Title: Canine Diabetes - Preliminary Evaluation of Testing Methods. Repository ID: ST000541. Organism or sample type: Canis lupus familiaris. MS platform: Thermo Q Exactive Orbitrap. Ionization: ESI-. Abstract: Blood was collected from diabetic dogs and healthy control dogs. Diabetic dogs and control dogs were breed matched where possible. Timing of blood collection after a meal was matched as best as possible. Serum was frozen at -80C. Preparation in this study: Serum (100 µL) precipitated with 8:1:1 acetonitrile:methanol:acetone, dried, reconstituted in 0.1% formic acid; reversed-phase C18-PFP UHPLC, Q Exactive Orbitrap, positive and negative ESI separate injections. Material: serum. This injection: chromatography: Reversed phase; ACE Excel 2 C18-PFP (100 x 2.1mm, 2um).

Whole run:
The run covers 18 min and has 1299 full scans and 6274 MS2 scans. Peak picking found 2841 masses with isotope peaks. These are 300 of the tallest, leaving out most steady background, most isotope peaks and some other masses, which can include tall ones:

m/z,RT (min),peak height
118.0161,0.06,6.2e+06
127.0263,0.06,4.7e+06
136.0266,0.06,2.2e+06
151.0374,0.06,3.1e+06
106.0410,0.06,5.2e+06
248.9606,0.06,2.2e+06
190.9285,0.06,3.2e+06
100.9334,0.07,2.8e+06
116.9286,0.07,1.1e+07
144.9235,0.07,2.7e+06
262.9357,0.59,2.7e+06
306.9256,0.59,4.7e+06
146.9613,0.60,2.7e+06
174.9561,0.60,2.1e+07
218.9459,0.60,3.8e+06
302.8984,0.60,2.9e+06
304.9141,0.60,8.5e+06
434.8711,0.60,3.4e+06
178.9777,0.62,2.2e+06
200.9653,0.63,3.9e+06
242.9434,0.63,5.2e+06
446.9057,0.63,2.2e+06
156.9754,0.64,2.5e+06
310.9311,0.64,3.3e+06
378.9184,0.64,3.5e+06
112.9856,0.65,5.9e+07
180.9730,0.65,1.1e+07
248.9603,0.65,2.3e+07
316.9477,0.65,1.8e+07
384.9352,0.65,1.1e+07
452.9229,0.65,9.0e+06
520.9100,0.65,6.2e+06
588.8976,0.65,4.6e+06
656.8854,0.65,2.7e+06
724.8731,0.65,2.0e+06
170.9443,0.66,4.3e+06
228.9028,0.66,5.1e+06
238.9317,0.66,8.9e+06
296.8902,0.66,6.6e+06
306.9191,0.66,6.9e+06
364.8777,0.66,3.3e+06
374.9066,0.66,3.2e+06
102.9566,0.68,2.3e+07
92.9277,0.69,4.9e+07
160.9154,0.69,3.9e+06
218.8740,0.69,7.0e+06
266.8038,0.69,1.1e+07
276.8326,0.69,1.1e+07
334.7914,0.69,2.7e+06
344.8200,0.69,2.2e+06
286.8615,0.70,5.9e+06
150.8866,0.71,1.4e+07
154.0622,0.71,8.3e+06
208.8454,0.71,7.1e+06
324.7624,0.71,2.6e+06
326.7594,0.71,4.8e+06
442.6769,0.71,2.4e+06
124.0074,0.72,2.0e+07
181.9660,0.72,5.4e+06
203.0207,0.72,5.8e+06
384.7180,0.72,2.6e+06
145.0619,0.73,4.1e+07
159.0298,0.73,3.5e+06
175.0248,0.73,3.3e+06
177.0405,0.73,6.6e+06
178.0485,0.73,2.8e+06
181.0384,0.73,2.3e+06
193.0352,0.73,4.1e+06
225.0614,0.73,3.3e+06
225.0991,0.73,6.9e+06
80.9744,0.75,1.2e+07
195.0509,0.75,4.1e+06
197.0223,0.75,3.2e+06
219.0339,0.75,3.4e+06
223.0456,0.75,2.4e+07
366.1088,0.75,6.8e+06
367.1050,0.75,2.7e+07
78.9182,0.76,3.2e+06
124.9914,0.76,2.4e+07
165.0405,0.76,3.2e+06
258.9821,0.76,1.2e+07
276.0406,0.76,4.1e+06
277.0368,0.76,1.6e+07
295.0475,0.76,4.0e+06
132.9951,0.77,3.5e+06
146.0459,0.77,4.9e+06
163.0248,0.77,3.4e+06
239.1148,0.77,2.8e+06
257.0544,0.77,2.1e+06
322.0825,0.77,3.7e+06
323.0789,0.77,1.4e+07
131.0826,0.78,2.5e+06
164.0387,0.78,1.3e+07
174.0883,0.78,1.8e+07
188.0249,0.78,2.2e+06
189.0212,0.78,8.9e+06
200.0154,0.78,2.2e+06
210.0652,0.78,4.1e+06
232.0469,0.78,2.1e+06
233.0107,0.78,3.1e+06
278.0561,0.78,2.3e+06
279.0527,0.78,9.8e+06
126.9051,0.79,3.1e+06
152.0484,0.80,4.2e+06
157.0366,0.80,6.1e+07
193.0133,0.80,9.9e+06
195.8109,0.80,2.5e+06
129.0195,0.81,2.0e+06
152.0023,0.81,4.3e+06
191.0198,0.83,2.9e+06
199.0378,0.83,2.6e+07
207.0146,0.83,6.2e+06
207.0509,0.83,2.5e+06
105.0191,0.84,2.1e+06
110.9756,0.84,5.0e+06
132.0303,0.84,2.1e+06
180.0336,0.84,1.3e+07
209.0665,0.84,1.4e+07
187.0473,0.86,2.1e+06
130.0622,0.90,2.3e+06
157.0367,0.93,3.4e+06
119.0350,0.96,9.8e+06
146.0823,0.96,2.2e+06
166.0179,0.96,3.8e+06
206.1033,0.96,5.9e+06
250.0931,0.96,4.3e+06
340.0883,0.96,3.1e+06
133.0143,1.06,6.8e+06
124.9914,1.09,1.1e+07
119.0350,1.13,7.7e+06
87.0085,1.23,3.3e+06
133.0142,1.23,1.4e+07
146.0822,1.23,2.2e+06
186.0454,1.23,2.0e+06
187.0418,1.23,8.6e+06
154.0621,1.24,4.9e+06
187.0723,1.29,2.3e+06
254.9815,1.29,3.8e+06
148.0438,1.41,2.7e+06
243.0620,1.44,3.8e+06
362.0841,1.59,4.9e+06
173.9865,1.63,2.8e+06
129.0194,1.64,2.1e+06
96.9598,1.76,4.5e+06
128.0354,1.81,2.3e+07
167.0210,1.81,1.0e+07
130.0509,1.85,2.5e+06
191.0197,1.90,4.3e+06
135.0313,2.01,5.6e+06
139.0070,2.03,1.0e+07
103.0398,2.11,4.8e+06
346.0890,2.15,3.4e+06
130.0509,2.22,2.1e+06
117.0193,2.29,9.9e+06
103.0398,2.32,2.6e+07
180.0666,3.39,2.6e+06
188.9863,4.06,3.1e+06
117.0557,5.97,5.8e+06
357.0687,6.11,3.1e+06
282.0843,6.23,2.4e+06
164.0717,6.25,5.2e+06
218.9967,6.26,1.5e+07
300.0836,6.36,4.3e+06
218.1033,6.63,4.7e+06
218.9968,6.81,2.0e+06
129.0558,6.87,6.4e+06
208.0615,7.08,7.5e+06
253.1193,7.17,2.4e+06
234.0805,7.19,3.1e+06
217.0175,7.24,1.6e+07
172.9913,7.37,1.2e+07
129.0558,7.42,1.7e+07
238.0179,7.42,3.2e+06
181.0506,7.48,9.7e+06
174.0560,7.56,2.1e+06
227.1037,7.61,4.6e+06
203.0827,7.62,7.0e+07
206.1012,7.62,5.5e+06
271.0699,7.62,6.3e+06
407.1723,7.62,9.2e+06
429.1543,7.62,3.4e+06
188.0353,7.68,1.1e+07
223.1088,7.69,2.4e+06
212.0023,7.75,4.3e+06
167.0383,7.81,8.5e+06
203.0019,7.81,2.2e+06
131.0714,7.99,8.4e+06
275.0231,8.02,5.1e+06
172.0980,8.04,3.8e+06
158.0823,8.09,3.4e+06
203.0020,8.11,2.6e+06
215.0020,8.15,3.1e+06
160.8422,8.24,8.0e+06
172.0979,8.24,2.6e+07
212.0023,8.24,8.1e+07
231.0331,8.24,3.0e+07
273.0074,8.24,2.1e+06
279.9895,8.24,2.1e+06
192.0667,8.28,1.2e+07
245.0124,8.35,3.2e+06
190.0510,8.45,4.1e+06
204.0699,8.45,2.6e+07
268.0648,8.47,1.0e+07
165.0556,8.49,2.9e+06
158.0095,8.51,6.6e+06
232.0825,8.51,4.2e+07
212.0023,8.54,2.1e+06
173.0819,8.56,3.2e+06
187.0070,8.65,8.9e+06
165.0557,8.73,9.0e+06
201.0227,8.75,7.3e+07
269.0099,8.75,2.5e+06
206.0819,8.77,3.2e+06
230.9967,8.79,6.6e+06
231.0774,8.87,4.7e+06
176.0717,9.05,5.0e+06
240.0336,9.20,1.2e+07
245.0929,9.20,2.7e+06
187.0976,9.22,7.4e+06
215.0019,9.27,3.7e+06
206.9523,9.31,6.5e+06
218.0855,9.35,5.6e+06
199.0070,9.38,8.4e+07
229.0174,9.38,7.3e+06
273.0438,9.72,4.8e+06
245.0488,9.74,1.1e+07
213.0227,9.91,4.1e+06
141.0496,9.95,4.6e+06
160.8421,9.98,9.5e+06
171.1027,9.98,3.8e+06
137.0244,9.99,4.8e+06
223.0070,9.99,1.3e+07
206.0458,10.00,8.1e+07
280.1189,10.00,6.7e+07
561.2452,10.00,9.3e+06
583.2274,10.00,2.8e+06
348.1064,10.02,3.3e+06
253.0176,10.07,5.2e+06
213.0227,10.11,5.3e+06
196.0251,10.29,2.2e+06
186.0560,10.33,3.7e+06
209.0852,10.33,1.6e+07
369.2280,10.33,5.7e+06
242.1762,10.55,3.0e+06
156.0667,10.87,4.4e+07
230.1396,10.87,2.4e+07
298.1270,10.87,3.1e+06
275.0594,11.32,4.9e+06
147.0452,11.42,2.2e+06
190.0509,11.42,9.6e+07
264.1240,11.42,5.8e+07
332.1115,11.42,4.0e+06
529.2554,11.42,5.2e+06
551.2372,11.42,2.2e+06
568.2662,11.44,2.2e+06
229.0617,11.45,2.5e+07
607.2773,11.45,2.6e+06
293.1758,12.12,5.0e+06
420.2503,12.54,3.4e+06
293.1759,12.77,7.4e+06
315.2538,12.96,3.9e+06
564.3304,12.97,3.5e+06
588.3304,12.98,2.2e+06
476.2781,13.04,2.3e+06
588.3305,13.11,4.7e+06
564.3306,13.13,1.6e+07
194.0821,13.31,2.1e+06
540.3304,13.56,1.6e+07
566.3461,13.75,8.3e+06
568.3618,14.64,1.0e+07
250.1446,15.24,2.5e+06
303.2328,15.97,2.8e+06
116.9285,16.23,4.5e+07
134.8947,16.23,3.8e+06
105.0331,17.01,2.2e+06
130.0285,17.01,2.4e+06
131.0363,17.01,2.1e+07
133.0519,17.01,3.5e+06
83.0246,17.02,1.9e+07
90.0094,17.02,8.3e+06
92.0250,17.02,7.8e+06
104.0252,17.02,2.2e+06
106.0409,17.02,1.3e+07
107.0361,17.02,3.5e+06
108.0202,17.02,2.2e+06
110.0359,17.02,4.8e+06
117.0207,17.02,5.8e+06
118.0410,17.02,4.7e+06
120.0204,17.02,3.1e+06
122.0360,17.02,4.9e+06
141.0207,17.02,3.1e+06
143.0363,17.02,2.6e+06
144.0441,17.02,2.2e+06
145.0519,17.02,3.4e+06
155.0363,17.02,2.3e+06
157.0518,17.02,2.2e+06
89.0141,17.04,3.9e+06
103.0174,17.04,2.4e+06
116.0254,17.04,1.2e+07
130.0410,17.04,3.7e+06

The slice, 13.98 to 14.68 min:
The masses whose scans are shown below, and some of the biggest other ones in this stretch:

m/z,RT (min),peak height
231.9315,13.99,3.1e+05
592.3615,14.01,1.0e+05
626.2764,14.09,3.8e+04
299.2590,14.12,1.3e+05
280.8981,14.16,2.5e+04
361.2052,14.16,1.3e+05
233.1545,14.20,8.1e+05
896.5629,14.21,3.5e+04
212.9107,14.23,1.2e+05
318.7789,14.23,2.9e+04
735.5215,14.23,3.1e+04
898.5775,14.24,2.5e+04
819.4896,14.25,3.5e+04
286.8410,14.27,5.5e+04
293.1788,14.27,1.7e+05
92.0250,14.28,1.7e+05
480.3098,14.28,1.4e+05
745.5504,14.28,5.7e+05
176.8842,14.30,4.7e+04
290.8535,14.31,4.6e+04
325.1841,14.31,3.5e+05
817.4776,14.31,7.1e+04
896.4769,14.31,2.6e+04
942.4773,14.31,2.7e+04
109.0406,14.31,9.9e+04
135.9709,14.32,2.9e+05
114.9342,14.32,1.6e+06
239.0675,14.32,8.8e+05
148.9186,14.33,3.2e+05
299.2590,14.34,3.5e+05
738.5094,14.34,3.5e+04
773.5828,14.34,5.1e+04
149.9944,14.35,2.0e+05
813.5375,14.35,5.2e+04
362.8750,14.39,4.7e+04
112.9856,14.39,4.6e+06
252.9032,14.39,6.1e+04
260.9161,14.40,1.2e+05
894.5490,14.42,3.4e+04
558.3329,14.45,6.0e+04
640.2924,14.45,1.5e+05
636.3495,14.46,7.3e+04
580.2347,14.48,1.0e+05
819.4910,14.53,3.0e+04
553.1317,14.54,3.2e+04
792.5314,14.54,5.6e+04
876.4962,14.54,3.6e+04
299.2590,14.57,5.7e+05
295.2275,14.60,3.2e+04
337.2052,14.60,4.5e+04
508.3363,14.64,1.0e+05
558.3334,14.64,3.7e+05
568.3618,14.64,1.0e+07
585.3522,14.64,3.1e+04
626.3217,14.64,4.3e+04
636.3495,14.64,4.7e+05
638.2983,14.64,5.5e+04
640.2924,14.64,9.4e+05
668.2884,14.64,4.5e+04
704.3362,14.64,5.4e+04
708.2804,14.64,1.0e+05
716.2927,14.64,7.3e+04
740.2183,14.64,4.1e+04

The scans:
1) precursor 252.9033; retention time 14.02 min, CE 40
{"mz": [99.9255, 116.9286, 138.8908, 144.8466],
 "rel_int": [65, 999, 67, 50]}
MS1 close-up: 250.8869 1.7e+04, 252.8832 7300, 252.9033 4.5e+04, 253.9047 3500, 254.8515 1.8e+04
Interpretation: Reads as inorganic or metal-containing ion. Estimated probability 0.80.

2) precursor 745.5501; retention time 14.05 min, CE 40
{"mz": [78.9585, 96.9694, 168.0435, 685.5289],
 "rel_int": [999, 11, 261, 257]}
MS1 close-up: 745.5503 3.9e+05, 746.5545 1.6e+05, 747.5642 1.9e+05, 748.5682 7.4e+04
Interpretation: C40H78N2O8P-; most likely C39H77N2O6P as [M+HCOO]-. No structure assigned. Estimated probability 1.00. Likely class: Sphingolipids.
Peak assignments:
  78.9585 O3P-
  168.0435 C4H11NO4P-
  685.5289 C38H74N2O6P-

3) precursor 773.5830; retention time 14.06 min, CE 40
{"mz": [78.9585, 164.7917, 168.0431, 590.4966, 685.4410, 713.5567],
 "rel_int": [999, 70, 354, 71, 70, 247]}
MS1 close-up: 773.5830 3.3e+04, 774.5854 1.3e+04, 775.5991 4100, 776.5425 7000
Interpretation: Fragments are those of a sphingomyelin. Mass fits SM 36:2;O2, C41H81N2O6P, as [M+HCOO]-.
Peak assignments:
  78.9585 O3P-
  168.0431 C4H11NO4P-

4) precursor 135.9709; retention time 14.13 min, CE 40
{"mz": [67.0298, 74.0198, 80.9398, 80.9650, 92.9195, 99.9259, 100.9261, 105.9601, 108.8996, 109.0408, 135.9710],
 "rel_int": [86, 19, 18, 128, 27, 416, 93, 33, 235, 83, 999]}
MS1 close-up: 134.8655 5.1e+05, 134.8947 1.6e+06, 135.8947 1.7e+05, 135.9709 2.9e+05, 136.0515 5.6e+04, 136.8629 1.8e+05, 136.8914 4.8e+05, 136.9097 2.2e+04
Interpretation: C2H2NO4S-; most likely C2H3NO4S as [M-H]-. No structure assigned.

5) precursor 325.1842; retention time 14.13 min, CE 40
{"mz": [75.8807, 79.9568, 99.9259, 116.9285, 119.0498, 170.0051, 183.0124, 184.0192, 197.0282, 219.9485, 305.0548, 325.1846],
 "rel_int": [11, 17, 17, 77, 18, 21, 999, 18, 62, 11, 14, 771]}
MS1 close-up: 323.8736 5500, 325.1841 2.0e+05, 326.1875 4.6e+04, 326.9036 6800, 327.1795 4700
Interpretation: Tentatively 4-dodecan-6-ylbenzenesulfonic acid, CCCCCCC(CCCCC)c1ccc(S(=O)(=O)O)cc1 or a related isomer (C18H30O3S, [M-H]-). Estimated probability 0.52. Likely class: Benzene and substituted derivatives.
Peak assignments:
  183.0124 C8H7O3S-
  197.0282 C9H9O3S-
  325.1846 precursor

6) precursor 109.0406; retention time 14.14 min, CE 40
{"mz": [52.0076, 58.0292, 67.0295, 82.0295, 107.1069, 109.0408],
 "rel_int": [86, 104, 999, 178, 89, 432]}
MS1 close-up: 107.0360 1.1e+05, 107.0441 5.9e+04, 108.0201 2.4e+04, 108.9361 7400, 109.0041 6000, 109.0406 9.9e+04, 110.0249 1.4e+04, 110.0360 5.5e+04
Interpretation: C5H5N2O-; most likely C5H6N2O as [M-H]-. No structure assigned. Estimated probability 0.98.
Peak assignments:
  67.0295 C3H3N2-
  82.0295 C4H4NO-
  109.0408 precursor
Structure candidates for C5H6N2O [M-H]-, most likely first:
  33% N-[(Z)-2-cyanoethenyl]acetamide, CC(=O)NC=CC#N
  12% N-(1-cyanoethenyl)acetamide, C=C(C#N)NC(C)=O
  4% 1-Acetylimidazole, CC(=O)n1ccnc1
  51% not listed

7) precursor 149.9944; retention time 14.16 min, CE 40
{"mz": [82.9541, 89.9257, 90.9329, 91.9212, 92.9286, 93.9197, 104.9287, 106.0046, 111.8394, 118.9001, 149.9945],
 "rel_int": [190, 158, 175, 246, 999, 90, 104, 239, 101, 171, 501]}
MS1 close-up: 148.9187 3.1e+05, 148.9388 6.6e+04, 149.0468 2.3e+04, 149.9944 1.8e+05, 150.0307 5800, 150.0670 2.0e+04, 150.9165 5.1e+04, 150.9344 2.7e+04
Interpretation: Reads as inorganic or metal-containing ion. Estimated probability 0.80.

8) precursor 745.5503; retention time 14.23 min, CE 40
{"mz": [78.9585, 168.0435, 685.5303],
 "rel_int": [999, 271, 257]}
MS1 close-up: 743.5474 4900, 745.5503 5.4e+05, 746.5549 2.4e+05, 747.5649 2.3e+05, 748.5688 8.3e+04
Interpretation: C40H78N2O8P-; most likely C39H77N2O6P as [M+HCOO]-. No structure assigned. Estimated probability 1.00. Likely class: Sphingolipids.
Peak assignments:
  78.9585 O3P-
  168.0435 C4H11NO4P-
  685.5303 C38H74N2O6P-

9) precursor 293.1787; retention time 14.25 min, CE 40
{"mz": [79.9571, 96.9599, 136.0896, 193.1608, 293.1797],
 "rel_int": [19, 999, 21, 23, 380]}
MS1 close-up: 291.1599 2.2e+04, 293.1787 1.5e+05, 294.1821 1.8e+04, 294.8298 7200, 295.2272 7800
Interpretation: C14H29O4S-; most likely C14H30O4S as [M-H]-. No structure assigned. Estimated probability 0.98. Likely class: Organic sulfuric acids and derivatives.
Peak assignments:
  96.9599 HO4S-
  293.1797 precursor

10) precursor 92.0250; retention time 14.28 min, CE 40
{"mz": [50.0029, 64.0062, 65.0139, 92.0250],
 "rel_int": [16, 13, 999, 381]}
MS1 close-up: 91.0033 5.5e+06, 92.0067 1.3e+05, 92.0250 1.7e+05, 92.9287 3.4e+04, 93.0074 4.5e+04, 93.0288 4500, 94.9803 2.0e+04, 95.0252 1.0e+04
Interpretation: C4H2N3-; most likely C4H3N3 as [M-H]-. No structure assigned. Estimated probability 0.97.
Peak assignments:
  65.0139 C3HN2-
  92.0250 precursor

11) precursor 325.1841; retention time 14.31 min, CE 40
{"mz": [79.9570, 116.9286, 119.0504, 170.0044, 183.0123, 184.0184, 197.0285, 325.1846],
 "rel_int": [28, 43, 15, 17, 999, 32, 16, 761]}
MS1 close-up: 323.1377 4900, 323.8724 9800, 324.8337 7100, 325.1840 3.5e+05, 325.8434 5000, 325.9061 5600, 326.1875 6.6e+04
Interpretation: C18H29O3S-; most likely C18H30O3S as [M-H]-. No structure assigned. Estimated probability 0.99. Likely class: Benzene and substituted derivatives.
Peak assignments:
  183.0123 C8H7O3S-
  325.1846 precursor
Structure candidates for C18H30O3S [M-H]-, most likely first:
  24% 4-dodecan-2-ylbenzenesulfonic acid, CCCCCCCCCCC(C)c1ccc(S(=O)(=O)O)cc1
  23% 4-dodecan-3-ylbenzenesulfonic acid, CCCCCCCCCC(CC)c1ccc(S(=O)(=O)O)cc1
  5% Dodecylbenzenesulfonic acid, CCCCCCCCCCCCc1ccc(S(=O)(=O)O)cc1
  48% not listed

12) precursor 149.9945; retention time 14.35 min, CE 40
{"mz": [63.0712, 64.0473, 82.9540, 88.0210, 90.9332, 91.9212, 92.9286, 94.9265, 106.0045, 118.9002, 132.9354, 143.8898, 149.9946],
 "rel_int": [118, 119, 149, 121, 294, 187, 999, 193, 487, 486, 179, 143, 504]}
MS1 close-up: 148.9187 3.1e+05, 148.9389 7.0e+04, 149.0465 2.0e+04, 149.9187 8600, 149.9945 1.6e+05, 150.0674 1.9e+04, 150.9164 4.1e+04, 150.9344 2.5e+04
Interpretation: Reads as inorganic or metal-containing ion. Estimated probability 0.80.

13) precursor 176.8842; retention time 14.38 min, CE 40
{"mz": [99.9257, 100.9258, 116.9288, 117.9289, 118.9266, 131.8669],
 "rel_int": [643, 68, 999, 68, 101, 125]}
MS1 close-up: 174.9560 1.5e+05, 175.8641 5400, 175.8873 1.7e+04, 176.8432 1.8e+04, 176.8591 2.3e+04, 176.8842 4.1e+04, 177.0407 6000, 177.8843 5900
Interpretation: Reads as inorganic or metal-containing ion. Estimated probability 0.80. The spectrum may be mixed.

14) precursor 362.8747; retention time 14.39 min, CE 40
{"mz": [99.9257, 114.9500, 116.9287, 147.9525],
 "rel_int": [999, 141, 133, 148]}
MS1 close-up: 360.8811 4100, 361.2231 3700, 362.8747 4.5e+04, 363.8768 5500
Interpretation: Reads as inorganic or metal-containing ion. Estimated probability 0.65.

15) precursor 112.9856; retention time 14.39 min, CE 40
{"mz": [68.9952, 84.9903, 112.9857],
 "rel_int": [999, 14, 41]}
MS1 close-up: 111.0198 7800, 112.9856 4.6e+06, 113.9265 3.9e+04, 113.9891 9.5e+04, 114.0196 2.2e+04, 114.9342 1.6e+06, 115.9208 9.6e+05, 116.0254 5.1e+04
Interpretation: [M-H]- of C2HF3O2, probably Trifluoroacetic acid, O=C(O)C(F)(F)F. Estimated probability 0.81. Likely class: Carboxylic acids and derivatives.
Peak assignments:
  68.9952 CF3-
  112.9857 precursor
Structure candidates for C2HF3O2 [M-H]-, most likely first:
  81% Trifluoroacetic acid, O=C(O)C(F)(F)F
  19% not listed

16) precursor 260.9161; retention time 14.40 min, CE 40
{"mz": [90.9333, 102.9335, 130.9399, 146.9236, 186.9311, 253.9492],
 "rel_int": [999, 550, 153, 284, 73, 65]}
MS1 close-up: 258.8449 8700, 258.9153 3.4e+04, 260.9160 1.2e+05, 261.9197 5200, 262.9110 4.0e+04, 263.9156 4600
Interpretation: Reads as inorganic or metal-containing ion. Estimated probability 0.80.

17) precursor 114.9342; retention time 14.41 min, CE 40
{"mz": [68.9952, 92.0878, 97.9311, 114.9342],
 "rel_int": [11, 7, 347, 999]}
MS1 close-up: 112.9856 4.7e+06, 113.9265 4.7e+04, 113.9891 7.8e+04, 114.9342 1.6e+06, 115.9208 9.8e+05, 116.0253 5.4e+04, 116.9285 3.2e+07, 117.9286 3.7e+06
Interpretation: Reads as inorganic or metal-containing ion. Estimated probability 0.80.

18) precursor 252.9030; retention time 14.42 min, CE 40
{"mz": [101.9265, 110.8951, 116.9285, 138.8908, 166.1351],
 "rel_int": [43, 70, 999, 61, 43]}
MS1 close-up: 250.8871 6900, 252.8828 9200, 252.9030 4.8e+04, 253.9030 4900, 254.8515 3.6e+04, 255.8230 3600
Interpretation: Reads as inorganic or metal-containing ion. A better scan would help confirm this. Estimated probability 0.78.

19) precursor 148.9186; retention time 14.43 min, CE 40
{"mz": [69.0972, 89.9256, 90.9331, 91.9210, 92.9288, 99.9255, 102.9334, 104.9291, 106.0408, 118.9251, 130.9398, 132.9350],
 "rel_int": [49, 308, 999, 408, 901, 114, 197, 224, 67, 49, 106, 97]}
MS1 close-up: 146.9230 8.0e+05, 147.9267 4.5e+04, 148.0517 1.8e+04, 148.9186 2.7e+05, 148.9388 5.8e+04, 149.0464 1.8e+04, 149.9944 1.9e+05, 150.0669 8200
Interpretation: Reads as inorganic or metal-containing ion. Estimated probability 0.80.

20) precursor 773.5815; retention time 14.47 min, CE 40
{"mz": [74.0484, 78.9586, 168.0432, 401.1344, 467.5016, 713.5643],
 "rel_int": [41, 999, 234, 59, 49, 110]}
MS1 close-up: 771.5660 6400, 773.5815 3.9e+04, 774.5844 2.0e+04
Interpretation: C42H82N2O8P-; most likely C41H81N2O6P as [M+HCOO]-. No structure assigned. Estimated probability 0.98. Likely class: Sphingolipids.
Peak assignments:
  78.9586 O3P-
  168.0432 C4H11NO4P-

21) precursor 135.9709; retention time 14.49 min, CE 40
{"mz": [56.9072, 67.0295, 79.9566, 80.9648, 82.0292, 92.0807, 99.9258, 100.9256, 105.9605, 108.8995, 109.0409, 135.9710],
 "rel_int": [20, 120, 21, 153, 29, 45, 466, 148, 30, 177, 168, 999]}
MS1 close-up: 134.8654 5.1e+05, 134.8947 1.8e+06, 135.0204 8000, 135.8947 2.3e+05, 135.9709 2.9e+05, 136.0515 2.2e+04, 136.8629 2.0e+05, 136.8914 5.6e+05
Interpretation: C2H2NO4S-; most likely C2H3NO4S as [M-H]-. No structure assigned.

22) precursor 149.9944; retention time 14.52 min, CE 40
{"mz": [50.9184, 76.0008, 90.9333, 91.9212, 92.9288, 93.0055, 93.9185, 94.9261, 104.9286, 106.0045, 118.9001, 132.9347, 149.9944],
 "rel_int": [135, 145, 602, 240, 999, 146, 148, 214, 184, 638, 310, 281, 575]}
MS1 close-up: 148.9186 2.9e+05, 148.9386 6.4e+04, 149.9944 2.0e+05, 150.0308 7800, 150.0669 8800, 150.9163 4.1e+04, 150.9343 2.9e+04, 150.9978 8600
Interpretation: Reads as inorganic or metal-containing ion. Estimated probability 0.80.

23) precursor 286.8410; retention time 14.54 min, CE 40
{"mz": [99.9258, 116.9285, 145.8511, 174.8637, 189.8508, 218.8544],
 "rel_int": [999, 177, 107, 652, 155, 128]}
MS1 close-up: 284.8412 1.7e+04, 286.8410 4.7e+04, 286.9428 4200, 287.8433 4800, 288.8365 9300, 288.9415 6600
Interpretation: Reads as inorganic or metal-containing ion. Estimated probability 0.80.

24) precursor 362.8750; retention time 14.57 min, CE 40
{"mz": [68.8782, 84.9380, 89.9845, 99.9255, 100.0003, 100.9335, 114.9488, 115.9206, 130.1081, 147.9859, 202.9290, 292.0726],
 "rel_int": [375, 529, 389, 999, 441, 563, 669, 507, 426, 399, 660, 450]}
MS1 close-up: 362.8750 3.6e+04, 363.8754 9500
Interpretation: Reads as inorganic or metal-containing ion. Estimated probability 0.65.

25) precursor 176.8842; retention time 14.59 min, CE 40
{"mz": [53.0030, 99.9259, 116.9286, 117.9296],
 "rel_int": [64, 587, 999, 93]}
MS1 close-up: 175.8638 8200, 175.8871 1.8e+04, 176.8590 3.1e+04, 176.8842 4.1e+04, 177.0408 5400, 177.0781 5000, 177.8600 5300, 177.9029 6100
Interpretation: Reads as inorganic or metal-containing ion. Estimated probability 0.80. The spectrum may be mixed.

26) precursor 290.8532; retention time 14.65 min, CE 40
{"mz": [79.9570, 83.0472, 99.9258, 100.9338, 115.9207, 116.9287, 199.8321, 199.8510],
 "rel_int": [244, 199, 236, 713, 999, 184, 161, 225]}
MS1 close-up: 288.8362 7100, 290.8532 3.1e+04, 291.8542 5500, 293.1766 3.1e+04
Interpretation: Reads as inorganic or metal-containing ion. Estimated probability 0.80.

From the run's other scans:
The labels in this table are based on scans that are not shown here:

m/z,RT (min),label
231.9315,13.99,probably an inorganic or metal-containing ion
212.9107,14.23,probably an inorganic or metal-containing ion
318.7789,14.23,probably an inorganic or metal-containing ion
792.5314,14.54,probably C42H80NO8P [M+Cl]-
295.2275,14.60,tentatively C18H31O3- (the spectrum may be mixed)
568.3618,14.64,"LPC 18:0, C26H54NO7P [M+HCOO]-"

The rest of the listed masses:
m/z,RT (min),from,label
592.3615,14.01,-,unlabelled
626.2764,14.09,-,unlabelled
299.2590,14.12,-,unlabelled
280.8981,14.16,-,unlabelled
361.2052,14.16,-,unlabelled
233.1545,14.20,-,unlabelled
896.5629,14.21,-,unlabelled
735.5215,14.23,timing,probably [M+Cl]- of the molecule that gives 745.5504 (C39H77N2O6P)
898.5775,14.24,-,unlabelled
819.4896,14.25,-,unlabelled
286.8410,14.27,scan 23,probably an inorganic or metal-containing ion
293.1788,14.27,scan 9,probably C14H30O4S [M-H]-
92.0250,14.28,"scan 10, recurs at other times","probably C4H3N3 [M-H]- (perhaps background, or a peak's tail)"
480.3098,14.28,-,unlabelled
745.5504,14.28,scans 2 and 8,probably C39H77N2O6P [M+HCOO]-
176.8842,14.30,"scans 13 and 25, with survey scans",probably an isotope peak of 174.8870
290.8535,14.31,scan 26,probably an inorganic or metal-containing ion
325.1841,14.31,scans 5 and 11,"tentatively 4-dodecan-6-ylbenzenesulfonic acid or an isomer, C18H30O3S [M-H]-, usually a lab contaminant"
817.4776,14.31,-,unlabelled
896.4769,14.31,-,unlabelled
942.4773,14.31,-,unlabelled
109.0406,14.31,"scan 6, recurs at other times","probably C5H6N2O [M-H]- (perhaps background, or a peak's tail)"
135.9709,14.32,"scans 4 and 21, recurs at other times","probably C2H3NO4S [M-H]- (perhaps background, or a peak's tail)"
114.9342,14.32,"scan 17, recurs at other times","probably an inorganic or metal-containing ion (perhaps background, or a peak's tail)"
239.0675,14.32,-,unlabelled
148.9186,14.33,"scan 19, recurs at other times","probably an inorganic or metal-containing ion (perhaps background, or a peak's tail)"
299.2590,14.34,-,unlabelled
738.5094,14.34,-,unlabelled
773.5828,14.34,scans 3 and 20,"SM 36:2;O2, C41H81N2O6P [M+HCOO]-"
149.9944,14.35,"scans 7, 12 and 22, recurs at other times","probably an inorganic or metal-containing ion (perhaps background, or a peak's tail)"
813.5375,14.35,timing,probably [M+HCOO+HCOONa]- of the molecule that gives 745.5504 (C39H77N2O6P)
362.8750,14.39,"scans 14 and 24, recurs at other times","probably an inorganic or metal-containing ion (perhaps background, or a peak's tail)"
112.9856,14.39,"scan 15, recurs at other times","likely Trifluoroacetic acid, C2HF3O2 [M-H]-, usually a lab contaminant (perhaps background, or a peak's tail)"
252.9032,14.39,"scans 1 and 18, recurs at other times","probably an inorganic or metal-containing ion (perhaps background, or a peak's tail)"
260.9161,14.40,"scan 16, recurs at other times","probably an inorganic or metal-containing ion (perhaps background, or a peak's tail)"
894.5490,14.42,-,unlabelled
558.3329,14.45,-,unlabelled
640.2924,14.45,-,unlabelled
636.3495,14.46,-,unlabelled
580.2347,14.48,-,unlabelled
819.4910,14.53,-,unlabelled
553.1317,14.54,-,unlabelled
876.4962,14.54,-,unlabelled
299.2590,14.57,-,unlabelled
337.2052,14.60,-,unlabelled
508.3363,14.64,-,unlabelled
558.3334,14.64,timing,probably [M+Cl]- of the molecule that gives 568.3618 (LPC 18:0)
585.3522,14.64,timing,probably [M+NO3]- of the molecule that gives 568.3618 (LPC 18:0)
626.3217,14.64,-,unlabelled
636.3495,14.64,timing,probably [M+HCOO+HCOONa]- of the molecule that gives 568.3618 (LPC 18:0)
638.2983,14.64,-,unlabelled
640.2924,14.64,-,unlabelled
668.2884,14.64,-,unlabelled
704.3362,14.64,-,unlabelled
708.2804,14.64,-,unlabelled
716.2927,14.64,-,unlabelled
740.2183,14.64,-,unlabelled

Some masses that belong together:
- At 14.28 min, 3 masses probably come from one molecule, C39H77N2O6P: 745.5504 [M+HCOO]-, 735.5215 [M+Cl]- and 813.5375 [M+HCOO+HCOONa]-.
- At 14.64 min, 4 masses probably come from one molecule, LPC 18:0 (C26H54NO7P): 568.3618 [M+HCOO]-, 558.3334 [M+Cl]-, 585.3522 [M+NO3]- and 636.3495 [M+HCOO+HCOONa]-.